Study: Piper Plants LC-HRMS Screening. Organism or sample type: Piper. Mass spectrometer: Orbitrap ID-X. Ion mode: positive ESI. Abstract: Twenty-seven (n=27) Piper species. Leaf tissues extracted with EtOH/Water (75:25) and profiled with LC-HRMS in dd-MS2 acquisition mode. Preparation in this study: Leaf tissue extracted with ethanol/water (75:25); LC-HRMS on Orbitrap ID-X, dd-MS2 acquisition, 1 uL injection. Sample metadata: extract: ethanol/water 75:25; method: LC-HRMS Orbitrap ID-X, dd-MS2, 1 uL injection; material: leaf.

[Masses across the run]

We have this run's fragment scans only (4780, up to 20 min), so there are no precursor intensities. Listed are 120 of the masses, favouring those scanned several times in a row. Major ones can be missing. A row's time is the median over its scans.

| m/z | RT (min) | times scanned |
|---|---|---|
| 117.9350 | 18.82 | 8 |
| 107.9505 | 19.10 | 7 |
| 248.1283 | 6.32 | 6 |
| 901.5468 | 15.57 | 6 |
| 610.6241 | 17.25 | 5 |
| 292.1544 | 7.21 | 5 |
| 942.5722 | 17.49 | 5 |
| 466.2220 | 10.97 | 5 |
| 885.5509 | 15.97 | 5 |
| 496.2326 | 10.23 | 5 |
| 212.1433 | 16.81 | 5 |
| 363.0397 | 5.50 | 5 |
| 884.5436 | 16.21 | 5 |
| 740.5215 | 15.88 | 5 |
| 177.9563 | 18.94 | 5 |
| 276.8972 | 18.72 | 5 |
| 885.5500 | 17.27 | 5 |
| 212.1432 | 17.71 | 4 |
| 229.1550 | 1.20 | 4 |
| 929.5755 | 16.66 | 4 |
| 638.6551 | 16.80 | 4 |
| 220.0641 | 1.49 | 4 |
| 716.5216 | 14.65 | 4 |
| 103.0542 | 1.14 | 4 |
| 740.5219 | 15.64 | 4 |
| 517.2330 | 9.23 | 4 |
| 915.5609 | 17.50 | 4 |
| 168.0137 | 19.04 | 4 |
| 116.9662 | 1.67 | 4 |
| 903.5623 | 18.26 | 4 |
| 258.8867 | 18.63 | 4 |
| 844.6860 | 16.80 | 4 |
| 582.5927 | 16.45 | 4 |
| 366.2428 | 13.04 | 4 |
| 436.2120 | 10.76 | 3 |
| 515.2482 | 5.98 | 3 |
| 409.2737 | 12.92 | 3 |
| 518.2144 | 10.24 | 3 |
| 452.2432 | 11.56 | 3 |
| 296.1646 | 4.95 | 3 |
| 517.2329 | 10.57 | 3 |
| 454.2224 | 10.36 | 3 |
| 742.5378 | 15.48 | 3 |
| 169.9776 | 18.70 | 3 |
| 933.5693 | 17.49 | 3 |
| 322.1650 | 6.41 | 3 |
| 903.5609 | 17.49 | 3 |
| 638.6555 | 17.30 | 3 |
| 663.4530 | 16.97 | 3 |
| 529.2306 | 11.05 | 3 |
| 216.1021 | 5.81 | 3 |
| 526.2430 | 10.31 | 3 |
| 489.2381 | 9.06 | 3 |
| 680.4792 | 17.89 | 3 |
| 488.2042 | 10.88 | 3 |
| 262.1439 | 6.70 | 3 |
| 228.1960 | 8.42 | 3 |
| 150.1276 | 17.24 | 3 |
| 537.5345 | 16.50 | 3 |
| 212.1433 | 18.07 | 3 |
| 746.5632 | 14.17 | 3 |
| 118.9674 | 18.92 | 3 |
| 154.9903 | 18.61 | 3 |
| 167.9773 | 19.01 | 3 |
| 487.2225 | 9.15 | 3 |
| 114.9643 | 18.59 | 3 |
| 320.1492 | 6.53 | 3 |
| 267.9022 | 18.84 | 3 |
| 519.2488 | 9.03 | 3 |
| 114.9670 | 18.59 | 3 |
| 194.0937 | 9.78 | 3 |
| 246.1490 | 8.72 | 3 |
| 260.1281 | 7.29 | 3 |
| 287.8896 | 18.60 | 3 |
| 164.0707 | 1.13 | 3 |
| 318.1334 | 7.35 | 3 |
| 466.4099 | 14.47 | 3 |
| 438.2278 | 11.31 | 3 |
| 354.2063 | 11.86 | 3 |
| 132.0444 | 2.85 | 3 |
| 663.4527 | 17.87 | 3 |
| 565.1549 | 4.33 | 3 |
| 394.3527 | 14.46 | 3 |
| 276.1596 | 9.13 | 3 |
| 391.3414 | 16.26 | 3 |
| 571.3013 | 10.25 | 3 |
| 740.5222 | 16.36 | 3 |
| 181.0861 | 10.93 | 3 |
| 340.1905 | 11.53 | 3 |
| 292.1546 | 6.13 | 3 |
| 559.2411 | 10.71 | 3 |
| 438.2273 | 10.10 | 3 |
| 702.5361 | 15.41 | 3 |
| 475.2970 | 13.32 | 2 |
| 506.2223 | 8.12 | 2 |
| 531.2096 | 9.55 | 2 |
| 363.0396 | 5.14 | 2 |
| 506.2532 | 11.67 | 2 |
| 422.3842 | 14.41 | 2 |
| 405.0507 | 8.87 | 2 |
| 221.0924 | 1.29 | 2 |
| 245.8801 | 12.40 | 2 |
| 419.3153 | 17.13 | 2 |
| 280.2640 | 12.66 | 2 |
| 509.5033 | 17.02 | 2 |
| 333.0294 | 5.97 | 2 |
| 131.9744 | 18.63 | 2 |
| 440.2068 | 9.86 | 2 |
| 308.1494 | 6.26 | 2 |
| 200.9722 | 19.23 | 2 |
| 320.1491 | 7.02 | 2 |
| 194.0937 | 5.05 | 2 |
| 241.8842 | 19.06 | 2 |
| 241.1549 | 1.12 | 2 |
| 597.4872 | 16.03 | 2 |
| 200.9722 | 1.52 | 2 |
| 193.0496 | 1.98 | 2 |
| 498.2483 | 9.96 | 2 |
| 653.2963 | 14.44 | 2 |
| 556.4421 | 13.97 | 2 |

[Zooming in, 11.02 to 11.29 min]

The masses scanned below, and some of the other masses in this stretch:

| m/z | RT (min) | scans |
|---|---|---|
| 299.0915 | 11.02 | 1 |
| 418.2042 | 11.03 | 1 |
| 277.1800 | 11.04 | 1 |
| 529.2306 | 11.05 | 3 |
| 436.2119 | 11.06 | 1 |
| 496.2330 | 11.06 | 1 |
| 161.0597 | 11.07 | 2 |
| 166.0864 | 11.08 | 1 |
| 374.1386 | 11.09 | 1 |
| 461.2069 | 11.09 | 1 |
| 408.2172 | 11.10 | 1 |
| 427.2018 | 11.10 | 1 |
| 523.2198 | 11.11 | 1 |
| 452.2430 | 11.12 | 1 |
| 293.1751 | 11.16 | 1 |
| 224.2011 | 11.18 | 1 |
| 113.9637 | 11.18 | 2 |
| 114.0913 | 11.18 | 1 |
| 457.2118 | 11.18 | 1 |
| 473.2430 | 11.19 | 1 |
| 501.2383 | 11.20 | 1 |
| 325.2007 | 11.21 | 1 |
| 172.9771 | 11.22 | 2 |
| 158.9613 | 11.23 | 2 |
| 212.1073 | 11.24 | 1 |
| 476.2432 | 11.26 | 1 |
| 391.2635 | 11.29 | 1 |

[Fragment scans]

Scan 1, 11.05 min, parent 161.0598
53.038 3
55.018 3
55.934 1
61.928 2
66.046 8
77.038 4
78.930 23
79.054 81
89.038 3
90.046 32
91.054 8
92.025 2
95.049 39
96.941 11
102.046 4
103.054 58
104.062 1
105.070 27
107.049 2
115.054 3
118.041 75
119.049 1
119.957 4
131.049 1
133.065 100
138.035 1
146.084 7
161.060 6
Composition C10H9O2+; not identified further. Confidence 1.00. Likely class: Cinnamic acids and derivatives.
Assigned peaks: 77.038 = C6H5+ loss of C4H4O2 | 79.054 = C6H7+ loss of C4H2O2 | 90.046 = C7H6+• | 91.054 = C7H7+ loss of C3H2O2 | 95.049 = C6H7O+ loss of C4H2O | 103.054 = C8H7+ loss of C2H2O2 | 105.070 = C8H9+ loss of C2O2 | 118.041 = C8H6O+• | 133.065 = C9H9O+ loss of CO | 161.060 = C10H9O2+ (precursor)

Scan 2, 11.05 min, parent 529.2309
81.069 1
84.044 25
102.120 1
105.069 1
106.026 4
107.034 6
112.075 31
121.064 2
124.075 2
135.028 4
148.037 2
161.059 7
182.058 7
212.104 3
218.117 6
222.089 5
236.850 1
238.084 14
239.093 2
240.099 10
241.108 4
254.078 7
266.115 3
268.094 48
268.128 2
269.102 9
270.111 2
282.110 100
Fragments with one fitting formula: 112.075 C6H10NO+, 107.034 C3H7O4+, 84.044 C4H6NO+.

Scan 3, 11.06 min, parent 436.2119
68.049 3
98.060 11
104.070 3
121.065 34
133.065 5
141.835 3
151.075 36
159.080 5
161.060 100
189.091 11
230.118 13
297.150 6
Likely formula C26H29NO5 ([M+H]+, ion C26H30NO5+). Confidence 0.71.
Chance of each structure for C26H29NO5 [M+H]+: COCCN1C(=O)C(=O)C(=C(O)c2ccc3c(c2)CC(C)O3)C1c1ccc(C(C)C)cc1, p=0.08 | CCCCCN1C(=O)C(=O)C(=C(O)c2ccc3c(c2)CCCO3)C1c1cccc(OC)c1, p=0.04 | CCCCCN1C(=O)C(=O)C(=C(O)c2ccc3c(c2)CC(C)O3)C1c1cccc(OC)c1, p=0.03 | not listed, p=0.85
Assigned peaks: 98.060 = C5H8NO+ | 121.065 = C8H9O+ | 133.065 = C9H9O+ | 151.075 = C9H11O2+ | 159.080 = C11H11O+ | 161.060 = C10H9O2+ | 189.091 = C12H13O2+

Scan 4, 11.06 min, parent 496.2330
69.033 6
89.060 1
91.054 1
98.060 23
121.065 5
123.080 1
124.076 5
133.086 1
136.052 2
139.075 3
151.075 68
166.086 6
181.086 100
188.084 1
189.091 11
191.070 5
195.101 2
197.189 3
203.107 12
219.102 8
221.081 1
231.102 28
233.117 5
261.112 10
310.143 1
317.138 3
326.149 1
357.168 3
Ion formula probably C28H34NO7+. Confidence 0.83.
Assigned peaks: 69.033 = C4H5O+ | 98.060 = C5H8NO+ | 121.065 = C8H9O+ | 124.076 = C7H10NO+ | 151.075 = C9H11O2+ | 166.086 = C9H12NO2+ | 181.086 = C10H13O3+ | 189.091 = C12H13O2+ | 191.070 = C11H11O3+ | 203.107 = C13H15O2+ | 219.102 = C13H15O3+ | 231.102 = C14H15O3+ | 233.117 = C14H17O3+ | 261.112 = C15H17O4+

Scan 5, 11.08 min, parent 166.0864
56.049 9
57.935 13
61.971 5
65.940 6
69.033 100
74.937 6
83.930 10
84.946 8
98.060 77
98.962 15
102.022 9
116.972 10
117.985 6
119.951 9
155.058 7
Likely formula C9H11NO2 ([M+H]+, ion C9H12NO2+). Confidence 0.93.
Assigned peaks: 56.049 = C3H6N+ | 69.033 = C4H5O+ loss of C5H7NO | 98.060 = C5H8NO+ loss of C4H4O

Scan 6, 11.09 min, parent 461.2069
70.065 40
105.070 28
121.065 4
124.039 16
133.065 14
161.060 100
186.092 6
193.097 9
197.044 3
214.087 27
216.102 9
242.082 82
Ion formula probably C27H29N2O5+. Confidence 0.71.
Assigned peaks: 70.065 = C4H8N+ | 105.070 = C8H9+ | 124.039 = C6H6NO2+ | 133.065 = C9H9O+ | 161.060 = C10H9O2+ | 186.092 = C12H12NO+ | 193.097 = C10H13N2O2+ | 214.087 = C13H12NO2+ | 216.102 = C13H14NO2+ | 242.082 = C14H12NO3+

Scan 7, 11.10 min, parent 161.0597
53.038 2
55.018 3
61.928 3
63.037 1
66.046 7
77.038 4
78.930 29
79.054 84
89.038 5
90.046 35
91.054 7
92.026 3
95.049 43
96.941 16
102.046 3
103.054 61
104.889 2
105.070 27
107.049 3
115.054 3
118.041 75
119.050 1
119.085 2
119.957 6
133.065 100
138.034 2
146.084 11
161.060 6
Composition C10H9O2+; not identified further. Confidence 1.00. Likely class: Cinnamic acids and derivatives.
Assigned peaks: 79.054 = C6H7+ loss of C4H2O2 | 89.038 = C7H5+ loss of C3H4O2 | 90.046 = C7H6+• | 91.054 = C7H7+ loss of C3H2O2 | 95.049 = C6H7O+ loss of C4H2O | 103.054 = C8H7+ loss of C2H2O2 | 105.070 = C8H9+ loss of C2O2 | 118.041 = C8H6O+• | 133.065 = C9H9O+ loss of CO | 161.060 = C10H9O2+ (precursor)

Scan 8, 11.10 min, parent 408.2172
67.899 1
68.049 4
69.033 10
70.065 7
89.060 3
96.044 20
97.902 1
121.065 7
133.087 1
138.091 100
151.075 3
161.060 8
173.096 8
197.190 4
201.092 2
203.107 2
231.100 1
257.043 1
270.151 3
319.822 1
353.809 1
Ion formula probably C25H30NO4+. Confidence 0.54.
Assigned peaks: 69.033 = C4H5O+ | 70.065 = C4H8N+ | 96.044 = C5H6NO+ | 121.065 = C8H9O+ | 138.091 = C8H12NO+ | 161.060 = C10H9O2+ | 173.096 = C12H13O+

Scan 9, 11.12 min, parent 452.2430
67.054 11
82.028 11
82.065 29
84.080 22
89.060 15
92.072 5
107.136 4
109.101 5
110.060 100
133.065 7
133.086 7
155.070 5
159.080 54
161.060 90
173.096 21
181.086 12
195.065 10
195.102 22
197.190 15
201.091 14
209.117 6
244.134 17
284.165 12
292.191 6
Tentative formulas, best first: C27H34NO5+, score 0.87. The first would be C27H33NO5 as [M+H]+. Assuming C27H34NO5+: assigned ions: 292.191 C17H26NO3+, 244.134 C15H18NO2+, 209.117 C12H17O3+, 201.091 C13H13O2+, 197.190 C13H25O+, 195.102 C11H15O3+, 195.065 C10H11O4+, 181.086 C10H13O3+, 173.096 C12H13O+, 161.060 C10H9O2+, 159.080 C11H11O+, 155.070 C8H11O3+, 133.065 C9H9O+, 110.060 C6H8NO+, 109.101 C8H13+, 84.080 C5H10N+, 82.065 C5H8N+, 82.028 C4H4NO+, 67.054 C5H7+.

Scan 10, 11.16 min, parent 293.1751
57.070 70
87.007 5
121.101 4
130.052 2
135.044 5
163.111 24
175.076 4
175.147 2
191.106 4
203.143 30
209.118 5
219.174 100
Likely formula C17H24O4 ([M+H]+, ion C17H25O4+). Confidence 0.99.
Chance of each structure for C17H24O4 [M+H]+: 3-(3,5-ditert-butyl-4-hydroxyphenyl)-2-oxopropanoic acid, CC(C)(C)c1cc(CC(=O)C(=O)O)cc(C(C)(C)C)c1O, p=0.48 | not listed, p=0.52
Assigned peaks: 57.070 = C4H9+ | 87.007 = C3H3O3+ | 121.101 = C9H13+ | 135.044 = C8H7O2+ | 163.111 = C11H15O+ | 175.076 = C11H11O2+ | 203.143 = C14H19O+ loss of C3H6O3 | 209.118 = C12H17O3+ loss of C5H8O | 219.174 = C15H23O+ loss of C2H2O3

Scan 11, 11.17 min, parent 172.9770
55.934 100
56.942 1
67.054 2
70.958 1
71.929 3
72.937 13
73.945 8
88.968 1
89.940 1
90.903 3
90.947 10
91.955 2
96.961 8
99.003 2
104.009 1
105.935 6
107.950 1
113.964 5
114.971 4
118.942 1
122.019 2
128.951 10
Reads as inorganic or metal-containing ion. Confidence 0.80.

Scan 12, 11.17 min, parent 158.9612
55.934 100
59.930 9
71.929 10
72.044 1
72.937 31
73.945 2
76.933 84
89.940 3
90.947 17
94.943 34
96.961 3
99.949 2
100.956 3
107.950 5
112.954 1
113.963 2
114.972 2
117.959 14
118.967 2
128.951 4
Reads as inorganic or metal-containing ion. Confidence 0.80.

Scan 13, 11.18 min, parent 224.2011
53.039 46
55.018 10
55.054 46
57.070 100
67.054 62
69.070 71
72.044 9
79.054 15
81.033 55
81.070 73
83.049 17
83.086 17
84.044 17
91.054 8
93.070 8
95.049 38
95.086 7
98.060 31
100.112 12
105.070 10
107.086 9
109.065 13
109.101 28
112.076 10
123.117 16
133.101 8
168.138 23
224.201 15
Putatively Pellitorine (C14H25NO, [M+H]+): CCCCCC=CC=CC(=O)NCC(C)C.
Assigned peaks: 53.039 = C4H5+ | 55.018 = C3H3O+ | 55.054 = C4H7+ | 57.070 = C4H9+ | 67.054 = C5H7+ | 69.070 = C5H9+ | 79.054 = C6H7+ | 81.033 = C5H5O+ | 81.070 = C6H9+ | 83.049 = C5H7O+ | 83.086 = C6H11+ | 84.044 = C4H6NO+ | 93.070 = C7H9+ | 95.049 = C6H7O+ | 98.060 = C5H8NO+ | 109.065 = C7H9O+ | 109.101 = C8H13+ | 123.117 = C9H15+ | 168.138 = C10H18NO+ loss of C4H8 | 224.201 = C14H26NO+ (precursor)

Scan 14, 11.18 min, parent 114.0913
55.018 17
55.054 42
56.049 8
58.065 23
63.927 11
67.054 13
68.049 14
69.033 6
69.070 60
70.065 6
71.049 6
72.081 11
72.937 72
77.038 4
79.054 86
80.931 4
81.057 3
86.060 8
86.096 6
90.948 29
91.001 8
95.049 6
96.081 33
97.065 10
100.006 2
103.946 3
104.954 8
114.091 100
Likely formula C6H11NO ([M+H]+, ion C6H12NO+). Confidence 0.79.
Chance of each structure: Caprolactam, OC1=NCCCCC1 as [M+H]+, p=0.12 | Aminocaproic acid, NCCCCCC(=O)O as [M+H-H2O]+, p=0.04 | Leucine, CC(C)CC(N)C(=O)O as [M+H-H2O]+, p=0.04 | 3-iminohexan-2-one, CCCC(=N)C(C)=O as [M+H]+, p=0.03 | not listed, p=0.77
Assigned peaks: 55.018 = C3H3O+ loss of C3H9N | 55.054 = C4H7+ loss of C2H5NO | 56.049 = C3H6N+ loss of C3H6O | 58.065 = C3H8N+ loss of C3H4O | 67.054 = C5H7+ loss of CH5NO | 68.049 = C4H6N+ loss of C2H6O | 69.033 = C4H5O+ loss of C2H7N | 69.070 = C5H9+ loss of CH3NO | 70.065 = C4H8N+ loss of C2H4O | 71.049 = C4H7O+ loss of C2H5N | 72.081 = C4H10N+ loss of C2H2O | 79.054 = C6H7+ loss of H2O + NH3 | 86.060 = C4H8NO+ loss of C2H4 | 86.096 = C5H12N+ loss of CO | 96.081 = C6H10N+ loss of H2O | 97.065 = C6H9O+ loss of NH3 | 114.091 = C6H12NO+ (precursor)

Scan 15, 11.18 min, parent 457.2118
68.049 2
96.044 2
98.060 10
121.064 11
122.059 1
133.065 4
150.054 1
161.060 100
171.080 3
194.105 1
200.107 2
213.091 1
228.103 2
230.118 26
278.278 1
Composition C28H29N2O4+; not identified further. Confidence 0.95.
Assigned peaks: 98.060 = C5H8NO+ | 121.064 = C8H9O+ | 133.065 = C9H9O+ | 161.060 = C10H9O2+ | 230.118 = C14H16NO2+

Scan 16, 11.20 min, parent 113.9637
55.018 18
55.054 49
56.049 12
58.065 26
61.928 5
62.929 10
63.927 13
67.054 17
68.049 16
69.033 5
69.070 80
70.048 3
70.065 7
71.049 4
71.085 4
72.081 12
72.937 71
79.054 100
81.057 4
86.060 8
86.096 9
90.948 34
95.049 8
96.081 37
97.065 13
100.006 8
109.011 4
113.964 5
Not annotated.

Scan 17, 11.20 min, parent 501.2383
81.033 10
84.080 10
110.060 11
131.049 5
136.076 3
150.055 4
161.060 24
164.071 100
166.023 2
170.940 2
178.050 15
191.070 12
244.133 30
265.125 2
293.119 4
Fragments with one fitting formula: 110.060 C6H8NO+, 84.080 C5H10N+, 81.033 C5H5O+.

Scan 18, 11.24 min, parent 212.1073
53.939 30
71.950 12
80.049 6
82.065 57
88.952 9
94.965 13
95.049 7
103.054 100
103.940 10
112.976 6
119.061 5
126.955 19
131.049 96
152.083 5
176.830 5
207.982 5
Tentative formulas, best first: C14H14NO+, score 0.92. Assuming C14H14NO+: assigned ions: 131.049 C9H7O+, 103.054 C8H7+, 95.049 C6H7O+, 82.065 C5H8N+, 80.049 C5H6N+.

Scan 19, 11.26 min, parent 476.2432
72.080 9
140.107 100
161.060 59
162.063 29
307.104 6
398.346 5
Fragments with one fitting formula: 140.107 C8H14NO+, 72.080 C4H10N+.

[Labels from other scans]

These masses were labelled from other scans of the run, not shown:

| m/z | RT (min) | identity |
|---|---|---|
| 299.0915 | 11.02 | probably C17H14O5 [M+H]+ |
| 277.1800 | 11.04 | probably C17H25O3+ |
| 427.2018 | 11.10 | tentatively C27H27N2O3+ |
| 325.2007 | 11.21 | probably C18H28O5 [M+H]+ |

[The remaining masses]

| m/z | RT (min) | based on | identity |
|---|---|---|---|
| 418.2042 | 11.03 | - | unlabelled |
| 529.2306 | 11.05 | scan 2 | unlabelled |
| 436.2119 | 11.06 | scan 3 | probably C26H29NO5 [M+H]+ |
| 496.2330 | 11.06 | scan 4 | tentatively C28H34NO7+ |
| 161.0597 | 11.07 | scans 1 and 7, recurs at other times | C10H9O2+ (perhaps background, or a peak's tail) |
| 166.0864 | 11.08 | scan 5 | probably C9H11NO2 [M+H]+ |
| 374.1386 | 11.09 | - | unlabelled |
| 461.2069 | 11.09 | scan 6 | tentatively C27H29N2O5+ |
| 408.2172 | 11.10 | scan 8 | tentatively C25H30NO4+ |
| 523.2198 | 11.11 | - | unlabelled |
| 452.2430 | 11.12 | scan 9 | unlabelled |
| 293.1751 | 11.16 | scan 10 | probably C17H24O4 [M+H]+ |
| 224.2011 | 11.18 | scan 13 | putatively Pellitorine, C14H25NO [M+H]+ |
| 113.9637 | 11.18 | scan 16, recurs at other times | unlabelled (perhaps background, or a peak's tail) |
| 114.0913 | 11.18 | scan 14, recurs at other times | probably C6H11NO [M+H]+ (perhaps background, or a peak's tail) |
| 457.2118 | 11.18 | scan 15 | C28H29N2O4+ |
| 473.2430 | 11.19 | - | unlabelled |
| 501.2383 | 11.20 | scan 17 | unlabelled |
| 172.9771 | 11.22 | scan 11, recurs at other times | probably an inorganic or metal-containing ion (perhaps background, or a peak's tail) |
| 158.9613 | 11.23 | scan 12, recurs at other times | probably an inorganic or metal-containing ion (perhaps background, or a peak's tail) |
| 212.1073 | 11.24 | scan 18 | unlabelled |
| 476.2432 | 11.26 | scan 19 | unlabelled |
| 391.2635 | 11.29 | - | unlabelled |